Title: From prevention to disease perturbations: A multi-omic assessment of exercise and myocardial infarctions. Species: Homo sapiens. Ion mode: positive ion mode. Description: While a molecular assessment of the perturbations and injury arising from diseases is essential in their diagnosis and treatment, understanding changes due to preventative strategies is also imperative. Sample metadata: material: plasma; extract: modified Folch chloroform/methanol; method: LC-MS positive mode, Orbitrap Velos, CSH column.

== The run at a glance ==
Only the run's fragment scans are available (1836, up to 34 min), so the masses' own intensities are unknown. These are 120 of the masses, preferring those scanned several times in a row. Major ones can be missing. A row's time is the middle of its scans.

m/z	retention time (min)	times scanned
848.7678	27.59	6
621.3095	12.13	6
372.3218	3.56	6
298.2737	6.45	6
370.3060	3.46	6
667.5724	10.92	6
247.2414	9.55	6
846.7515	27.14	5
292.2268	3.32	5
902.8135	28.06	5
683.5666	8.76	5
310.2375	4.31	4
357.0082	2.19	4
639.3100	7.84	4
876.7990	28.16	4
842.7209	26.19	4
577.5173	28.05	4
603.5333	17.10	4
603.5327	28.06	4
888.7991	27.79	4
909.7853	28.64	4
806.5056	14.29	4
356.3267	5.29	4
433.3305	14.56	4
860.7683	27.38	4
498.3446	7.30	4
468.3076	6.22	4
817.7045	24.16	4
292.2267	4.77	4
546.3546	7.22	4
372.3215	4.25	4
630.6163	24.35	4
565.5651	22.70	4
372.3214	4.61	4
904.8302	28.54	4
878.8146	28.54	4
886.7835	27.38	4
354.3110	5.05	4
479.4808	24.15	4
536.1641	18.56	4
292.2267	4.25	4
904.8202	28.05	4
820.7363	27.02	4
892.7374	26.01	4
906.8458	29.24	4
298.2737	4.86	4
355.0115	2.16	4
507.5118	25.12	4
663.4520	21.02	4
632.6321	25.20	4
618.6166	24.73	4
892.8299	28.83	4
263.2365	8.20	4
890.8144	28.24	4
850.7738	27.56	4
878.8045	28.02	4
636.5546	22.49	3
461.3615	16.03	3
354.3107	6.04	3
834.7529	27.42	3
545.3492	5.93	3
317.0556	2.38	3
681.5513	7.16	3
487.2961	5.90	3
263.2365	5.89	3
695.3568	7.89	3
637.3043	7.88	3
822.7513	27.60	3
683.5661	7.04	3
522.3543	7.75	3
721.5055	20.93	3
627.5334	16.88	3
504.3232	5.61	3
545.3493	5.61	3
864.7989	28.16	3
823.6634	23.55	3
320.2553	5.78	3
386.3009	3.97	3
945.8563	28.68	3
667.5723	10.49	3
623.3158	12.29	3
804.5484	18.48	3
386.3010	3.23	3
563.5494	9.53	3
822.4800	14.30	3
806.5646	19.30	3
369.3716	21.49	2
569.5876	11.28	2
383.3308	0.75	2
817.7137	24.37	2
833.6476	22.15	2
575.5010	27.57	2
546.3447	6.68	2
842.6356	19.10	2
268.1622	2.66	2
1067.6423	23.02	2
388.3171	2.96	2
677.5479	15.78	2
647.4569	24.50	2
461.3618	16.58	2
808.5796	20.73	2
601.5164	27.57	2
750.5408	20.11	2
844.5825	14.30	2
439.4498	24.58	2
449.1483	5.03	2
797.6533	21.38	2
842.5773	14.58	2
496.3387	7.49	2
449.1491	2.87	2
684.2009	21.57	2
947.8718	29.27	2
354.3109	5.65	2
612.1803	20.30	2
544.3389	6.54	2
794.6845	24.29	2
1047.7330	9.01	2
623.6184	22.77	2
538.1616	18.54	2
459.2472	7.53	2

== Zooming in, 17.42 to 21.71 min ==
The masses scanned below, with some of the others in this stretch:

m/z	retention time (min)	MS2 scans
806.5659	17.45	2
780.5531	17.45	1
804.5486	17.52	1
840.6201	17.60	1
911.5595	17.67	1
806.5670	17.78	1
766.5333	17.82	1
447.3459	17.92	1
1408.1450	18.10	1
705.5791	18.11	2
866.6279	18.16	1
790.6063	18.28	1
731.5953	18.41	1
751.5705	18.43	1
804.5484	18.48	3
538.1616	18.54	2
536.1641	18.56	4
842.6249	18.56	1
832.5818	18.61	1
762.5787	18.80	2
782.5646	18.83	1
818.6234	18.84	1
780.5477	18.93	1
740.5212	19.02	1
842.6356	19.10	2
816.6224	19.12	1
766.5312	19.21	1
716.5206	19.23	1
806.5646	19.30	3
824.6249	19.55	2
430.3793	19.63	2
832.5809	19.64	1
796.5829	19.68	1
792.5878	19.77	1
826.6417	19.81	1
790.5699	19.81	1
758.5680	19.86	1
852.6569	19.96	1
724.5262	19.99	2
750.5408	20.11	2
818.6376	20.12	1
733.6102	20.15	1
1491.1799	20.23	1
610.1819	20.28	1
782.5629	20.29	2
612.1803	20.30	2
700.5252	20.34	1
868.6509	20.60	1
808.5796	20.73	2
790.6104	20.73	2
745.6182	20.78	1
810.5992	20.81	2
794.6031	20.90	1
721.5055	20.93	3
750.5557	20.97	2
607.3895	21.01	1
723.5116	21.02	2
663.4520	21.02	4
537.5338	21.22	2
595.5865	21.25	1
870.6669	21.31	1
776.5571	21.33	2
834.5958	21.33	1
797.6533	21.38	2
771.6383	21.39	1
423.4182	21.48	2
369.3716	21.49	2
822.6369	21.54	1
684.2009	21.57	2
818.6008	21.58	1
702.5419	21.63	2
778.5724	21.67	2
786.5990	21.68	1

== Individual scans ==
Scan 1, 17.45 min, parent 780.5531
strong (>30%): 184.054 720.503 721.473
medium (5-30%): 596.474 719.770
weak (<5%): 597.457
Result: Tentative composition C44H79NO8P+. A better scan would help confirm this. Some main peaks are unassigned, so the spectrum may be mixed.

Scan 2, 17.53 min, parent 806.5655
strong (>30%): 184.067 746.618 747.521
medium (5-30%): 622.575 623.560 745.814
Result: Tentative composition C46H81NO8P+. A better scan would help confirm this. Some main peaks are unassigned, so the spectrum may be mixed.

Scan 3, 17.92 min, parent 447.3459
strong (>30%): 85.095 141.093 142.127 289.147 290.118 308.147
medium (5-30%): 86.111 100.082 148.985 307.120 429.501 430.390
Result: Tentative composition C28H47O4+. A better scan would help confirm this. Some main peaks are unassigned, so the spectrum may be mixed.

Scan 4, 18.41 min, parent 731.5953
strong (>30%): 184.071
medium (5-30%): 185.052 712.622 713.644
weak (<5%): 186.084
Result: Tentative composition C41H82N2O6P+. The selected precursor is its M+2 isotope peak.

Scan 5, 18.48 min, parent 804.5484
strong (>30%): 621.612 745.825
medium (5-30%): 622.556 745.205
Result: The ion is C44H80NNaO8P+. A better scan would help confirm this. Some main peaks are unassigned, so the spectrum may be mixed.

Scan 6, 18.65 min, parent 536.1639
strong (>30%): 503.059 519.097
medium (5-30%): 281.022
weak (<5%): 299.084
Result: Reads as siloxane background ion. A better scan would help confirm this.

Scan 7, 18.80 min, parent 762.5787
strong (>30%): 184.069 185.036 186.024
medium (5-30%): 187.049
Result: Tentative composition C45H81NO6P+. Some main peaks are unassigned, so the spectrum may be mixed.

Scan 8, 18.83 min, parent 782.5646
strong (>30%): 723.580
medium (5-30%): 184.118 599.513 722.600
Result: Tentative composition C42H82NNaO8P+.

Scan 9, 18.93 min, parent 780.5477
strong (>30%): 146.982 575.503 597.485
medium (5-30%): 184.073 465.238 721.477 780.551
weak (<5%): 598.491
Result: C42H80NNaO8P+; most likely C42H80NO8P as [M+Na]+. No structure assigned. Likely class: Glycerophospholipids.

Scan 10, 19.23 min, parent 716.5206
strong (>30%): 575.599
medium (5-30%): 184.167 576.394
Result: The ion is C39H75NO8P+. A better scan would help confirm this. Some main peaks are unassigned, so the spectrum may be mixed.

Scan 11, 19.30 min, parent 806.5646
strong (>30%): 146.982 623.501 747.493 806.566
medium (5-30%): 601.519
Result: Likely the lipid PC 36:3 (C44H82NO8P, [M+Na]+).

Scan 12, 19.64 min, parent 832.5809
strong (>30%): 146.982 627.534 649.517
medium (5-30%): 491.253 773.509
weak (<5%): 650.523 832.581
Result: C46H84NNaO8P+; most likely C46H84NO8P as [M+Na]+. No structure assigned. Likely class: Glycerophospholipids.

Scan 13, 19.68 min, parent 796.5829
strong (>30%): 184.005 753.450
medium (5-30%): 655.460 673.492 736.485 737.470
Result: Tentative composition C45H83NO8P+. A better scan would help confirm this. Some main peaks are unassigned, so the spectrum may be mixed.

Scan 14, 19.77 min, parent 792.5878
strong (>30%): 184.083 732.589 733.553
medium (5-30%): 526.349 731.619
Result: Tentative composition C46H83NO7P+.

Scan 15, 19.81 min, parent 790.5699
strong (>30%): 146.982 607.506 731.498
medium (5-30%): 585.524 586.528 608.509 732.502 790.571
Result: C44H82NNaO7P+; most likely C44H82NO7P as [M+Na]+. No structure assigned. Likely class: Glycerophospholipids.

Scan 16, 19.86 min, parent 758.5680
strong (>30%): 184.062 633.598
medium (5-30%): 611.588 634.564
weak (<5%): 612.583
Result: Tentative composition C42H81NO8P+. A better scan would help confirm this. Some main peaks are unassigned, so the spectrum may be mixed.

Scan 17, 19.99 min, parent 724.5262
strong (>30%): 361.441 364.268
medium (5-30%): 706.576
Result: Tentative composition C41H75NO7P+.

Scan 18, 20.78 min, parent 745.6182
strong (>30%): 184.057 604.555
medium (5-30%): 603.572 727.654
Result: Tentative composition C42H86N2O6P+. A better scan would help confirm this. Some main peaks are unassigned, so the spectrum may be mixed.

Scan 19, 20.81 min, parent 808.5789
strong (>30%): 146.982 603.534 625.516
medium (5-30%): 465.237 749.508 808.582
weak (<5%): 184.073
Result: Tentative composition C44H84NNaO8P+.

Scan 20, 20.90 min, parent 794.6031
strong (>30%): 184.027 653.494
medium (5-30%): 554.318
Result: Tentative composition C46H85NO7P+. A better scan would help confirm this.

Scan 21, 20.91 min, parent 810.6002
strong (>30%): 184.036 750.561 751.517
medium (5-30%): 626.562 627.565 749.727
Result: Tentative composition C46H85NO8P+.

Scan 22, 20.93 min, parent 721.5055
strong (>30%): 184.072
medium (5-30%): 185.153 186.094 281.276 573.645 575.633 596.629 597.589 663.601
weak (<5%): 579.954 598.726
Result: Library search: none. Formula: undetermined.

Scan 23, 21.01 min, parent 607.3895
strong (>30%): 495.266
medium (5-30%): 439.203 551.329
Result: C38H56O4P+; most likely C38H55O4P as [M+H]+. No structure assigned.
Structure candidates for C38H55O4P [M+H]+, most likely first:
  16% CC(C)(C)c1ccc(OP(=O)(Oc2ccc(C(C)(C)C)cc2C(C)(C)C)Oc2ccc(C(C)(C)C)cc2C(C)(C)C)cc1 (in silico)
  4% (2-tert-butylphenyl) bis(2,4-ditert-butylphenyl) phosphate, CC(C)(C)c1ccc(OP(=O)(Oc2ccccc2C(C)(C)C)Oc2ccc(C(C)(C)C)cc2C(C)(C)C)c(C(C)(C)C)c1
  80% something else

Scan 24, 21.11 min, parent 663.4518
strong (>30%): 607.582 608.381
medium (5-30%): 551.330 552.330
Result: The ion is C42H64O4P+. A better scan would help confirm this. Some main peaks are unassigned, so the spectrum may be mixed.

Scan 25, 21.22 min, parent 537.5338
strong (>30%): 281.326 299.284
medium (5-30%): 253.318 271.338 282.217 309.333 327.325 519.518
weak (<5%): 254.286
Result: Tentative composition C34H69N2O2+. A better scan would help confirm this. Some main peaks are unassigned, so the spectrum may be mixed.

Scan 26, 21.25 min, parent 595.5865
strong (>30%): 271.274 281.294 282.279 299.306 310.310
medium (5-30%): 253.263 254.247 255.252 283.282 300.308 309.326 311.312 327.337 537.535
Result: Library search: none. Tentative formulas, best first: C36H75N4O2+ 0.17.

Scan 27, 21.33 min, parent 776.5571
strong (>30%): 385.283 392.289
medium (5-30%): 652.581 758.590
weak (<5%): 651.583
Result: Tentative composition C45H79NO7P+. A better scan would help confirm this.

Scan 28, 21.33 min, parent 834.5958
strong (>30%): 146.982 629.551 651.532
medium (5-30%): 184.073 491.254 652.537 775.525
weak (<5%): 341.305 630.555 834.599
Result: Tentative composition C46H86NNaO8P+. Likely class: Glycerophospholipids.

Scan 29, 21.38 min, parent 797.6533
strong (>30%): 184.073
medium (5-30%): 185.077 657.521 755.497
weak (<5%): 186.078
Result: The ion is C46H90N2O6P+. A better scan would help confirm this.

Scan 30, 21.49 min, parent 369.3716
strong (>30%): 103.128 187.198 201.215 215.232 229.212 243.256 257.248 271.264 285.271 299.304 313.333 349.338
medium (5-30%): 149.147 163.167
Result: Tentative composition C24H49O2+. Some main peaks are unassigned, so the spectrum may be mixed.

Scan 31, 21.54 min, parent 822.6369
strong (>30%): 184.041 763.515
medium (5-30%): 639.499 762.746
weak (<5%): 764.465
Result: Tentative composition C48H89NO7P+. A better scan would help confirm this. Some main peaks are unassigned, so the spectrum may be mixed.

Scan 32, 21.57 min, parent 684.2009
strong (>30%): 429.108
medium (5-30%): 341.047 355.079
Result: Reads as siloxane background ion. A better scan would help confirm this.

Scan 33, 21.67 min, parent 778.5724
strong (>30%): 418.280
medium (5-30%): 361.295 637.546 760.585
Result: Tentative composition C45H81NO7P+.

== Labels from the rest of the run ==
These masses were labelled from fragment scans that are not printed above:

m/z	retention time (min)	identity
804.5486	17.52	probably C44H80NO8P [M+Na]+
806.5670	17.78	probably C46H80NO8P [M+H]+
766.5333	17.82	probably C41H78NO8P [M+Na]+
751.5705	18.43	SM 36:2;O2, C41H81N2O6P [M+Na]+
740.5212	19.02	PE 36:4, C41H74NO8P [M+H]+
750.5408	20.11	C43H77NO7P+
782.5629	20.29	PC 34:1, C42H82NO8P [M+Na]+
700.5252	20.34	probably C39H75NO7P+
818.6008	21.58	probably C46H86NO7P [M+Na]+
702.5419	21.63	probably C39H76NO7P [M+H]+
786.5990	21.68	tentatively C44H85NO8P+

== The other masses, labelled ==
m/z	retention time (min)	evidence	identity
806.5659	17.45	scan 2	tentatively C46H81NO8P+ (the spectrum may be mixed)
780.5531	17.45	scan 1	tentatively C44H79NO8P+ (the spectrum may be mixed)
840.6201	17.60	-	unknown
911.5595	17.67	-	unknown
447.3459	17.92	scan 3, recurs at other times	tentatively C28H47O4+ (the spectrum may be mixed) (perhaps background, or a peak's tail)
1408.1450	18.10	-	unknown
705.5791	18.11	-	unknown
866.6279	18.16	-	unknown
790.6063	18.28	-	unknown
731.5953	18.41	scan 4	perhaps an isotope peak of C41H82N2O6P+
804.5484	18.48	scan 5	probably C44H80NNaO8P+ (the spectrum may be mixed)
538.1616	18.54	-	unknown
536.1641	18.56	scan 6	probably a siloxane background ion
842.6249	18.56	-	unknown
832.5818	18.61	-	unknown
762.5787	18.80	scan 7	tentatively C45H81NO6P+ (the spectrum may be mixed)
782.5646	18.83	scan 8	tentatively C42H82NNaO8P+
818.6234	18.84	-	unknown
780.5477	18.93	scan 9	probably C42H80NO8P [M+Na]+
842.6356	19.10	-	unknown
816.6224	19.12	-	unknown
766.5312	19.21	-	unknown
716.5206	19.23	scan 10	probably C39H75NO8P+ (the spectrum may be mixed)
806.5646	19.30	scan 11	likely PC 36:3, C44H82NO8P [M+Na]+
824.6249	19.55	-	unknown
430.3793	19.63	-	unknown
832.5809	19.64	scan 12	probably C46H84NO8P [M+Na]+
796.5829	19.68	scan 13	tentatively C45H83NO8P+ (the spectrum may be mixed)
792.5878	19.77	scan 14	tentatively C46H83NO7P+
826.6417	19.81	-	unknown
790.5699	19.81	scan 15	probably C44H82NO7P [M+Na]+
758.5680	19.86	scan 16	tentatively C42H81NO8P+ (the spectrum may be mixed)
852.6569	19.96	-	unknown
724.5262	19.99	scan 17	tentatively C41H75NO7P+
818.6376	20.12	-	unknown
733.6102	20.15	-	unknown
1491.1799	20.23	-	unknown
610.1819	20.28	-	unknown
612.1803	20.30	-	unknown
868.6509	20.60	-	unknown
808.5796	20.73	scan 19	tentatively C44H84NNaO8P+
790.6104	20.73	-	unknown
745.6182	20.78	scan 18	tentatively C42H86N2O6P+ (the spectrum may be mixed)
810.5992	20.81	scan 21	tentatively C46H85NO8P+
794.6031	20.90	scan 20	tentatively C46H85NO7P+
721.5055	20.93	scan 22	unknown
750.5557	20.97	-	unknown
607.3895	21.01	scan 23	probably C38H55O4P [M+H]+
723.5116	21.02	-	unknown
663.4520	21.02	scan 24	probably C42H64O4P+ (the spectrum may be mixed)
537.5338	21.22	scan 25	tentatively C34H69N2O2+ (the spectrum may be mixed)
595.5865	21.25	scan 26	unknown
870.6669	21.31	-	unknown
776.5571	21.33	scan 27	tentatively C45H79NO7P+
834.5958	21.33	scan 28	tentatively C46H86NNaO8P+
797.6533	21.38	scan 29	probably C46H90N2O6P+
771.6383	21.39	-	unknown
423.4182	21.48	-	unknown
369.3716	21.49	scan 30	tentatively C24H49O2+ (the spectrum may be mixed)
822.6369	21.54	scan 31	tentatively C48H89NO7P+ (the spectrum may be mixed)
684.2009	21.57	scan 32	probably a siloxane background ion
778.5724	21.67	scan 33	tentatively C45H81NO7P+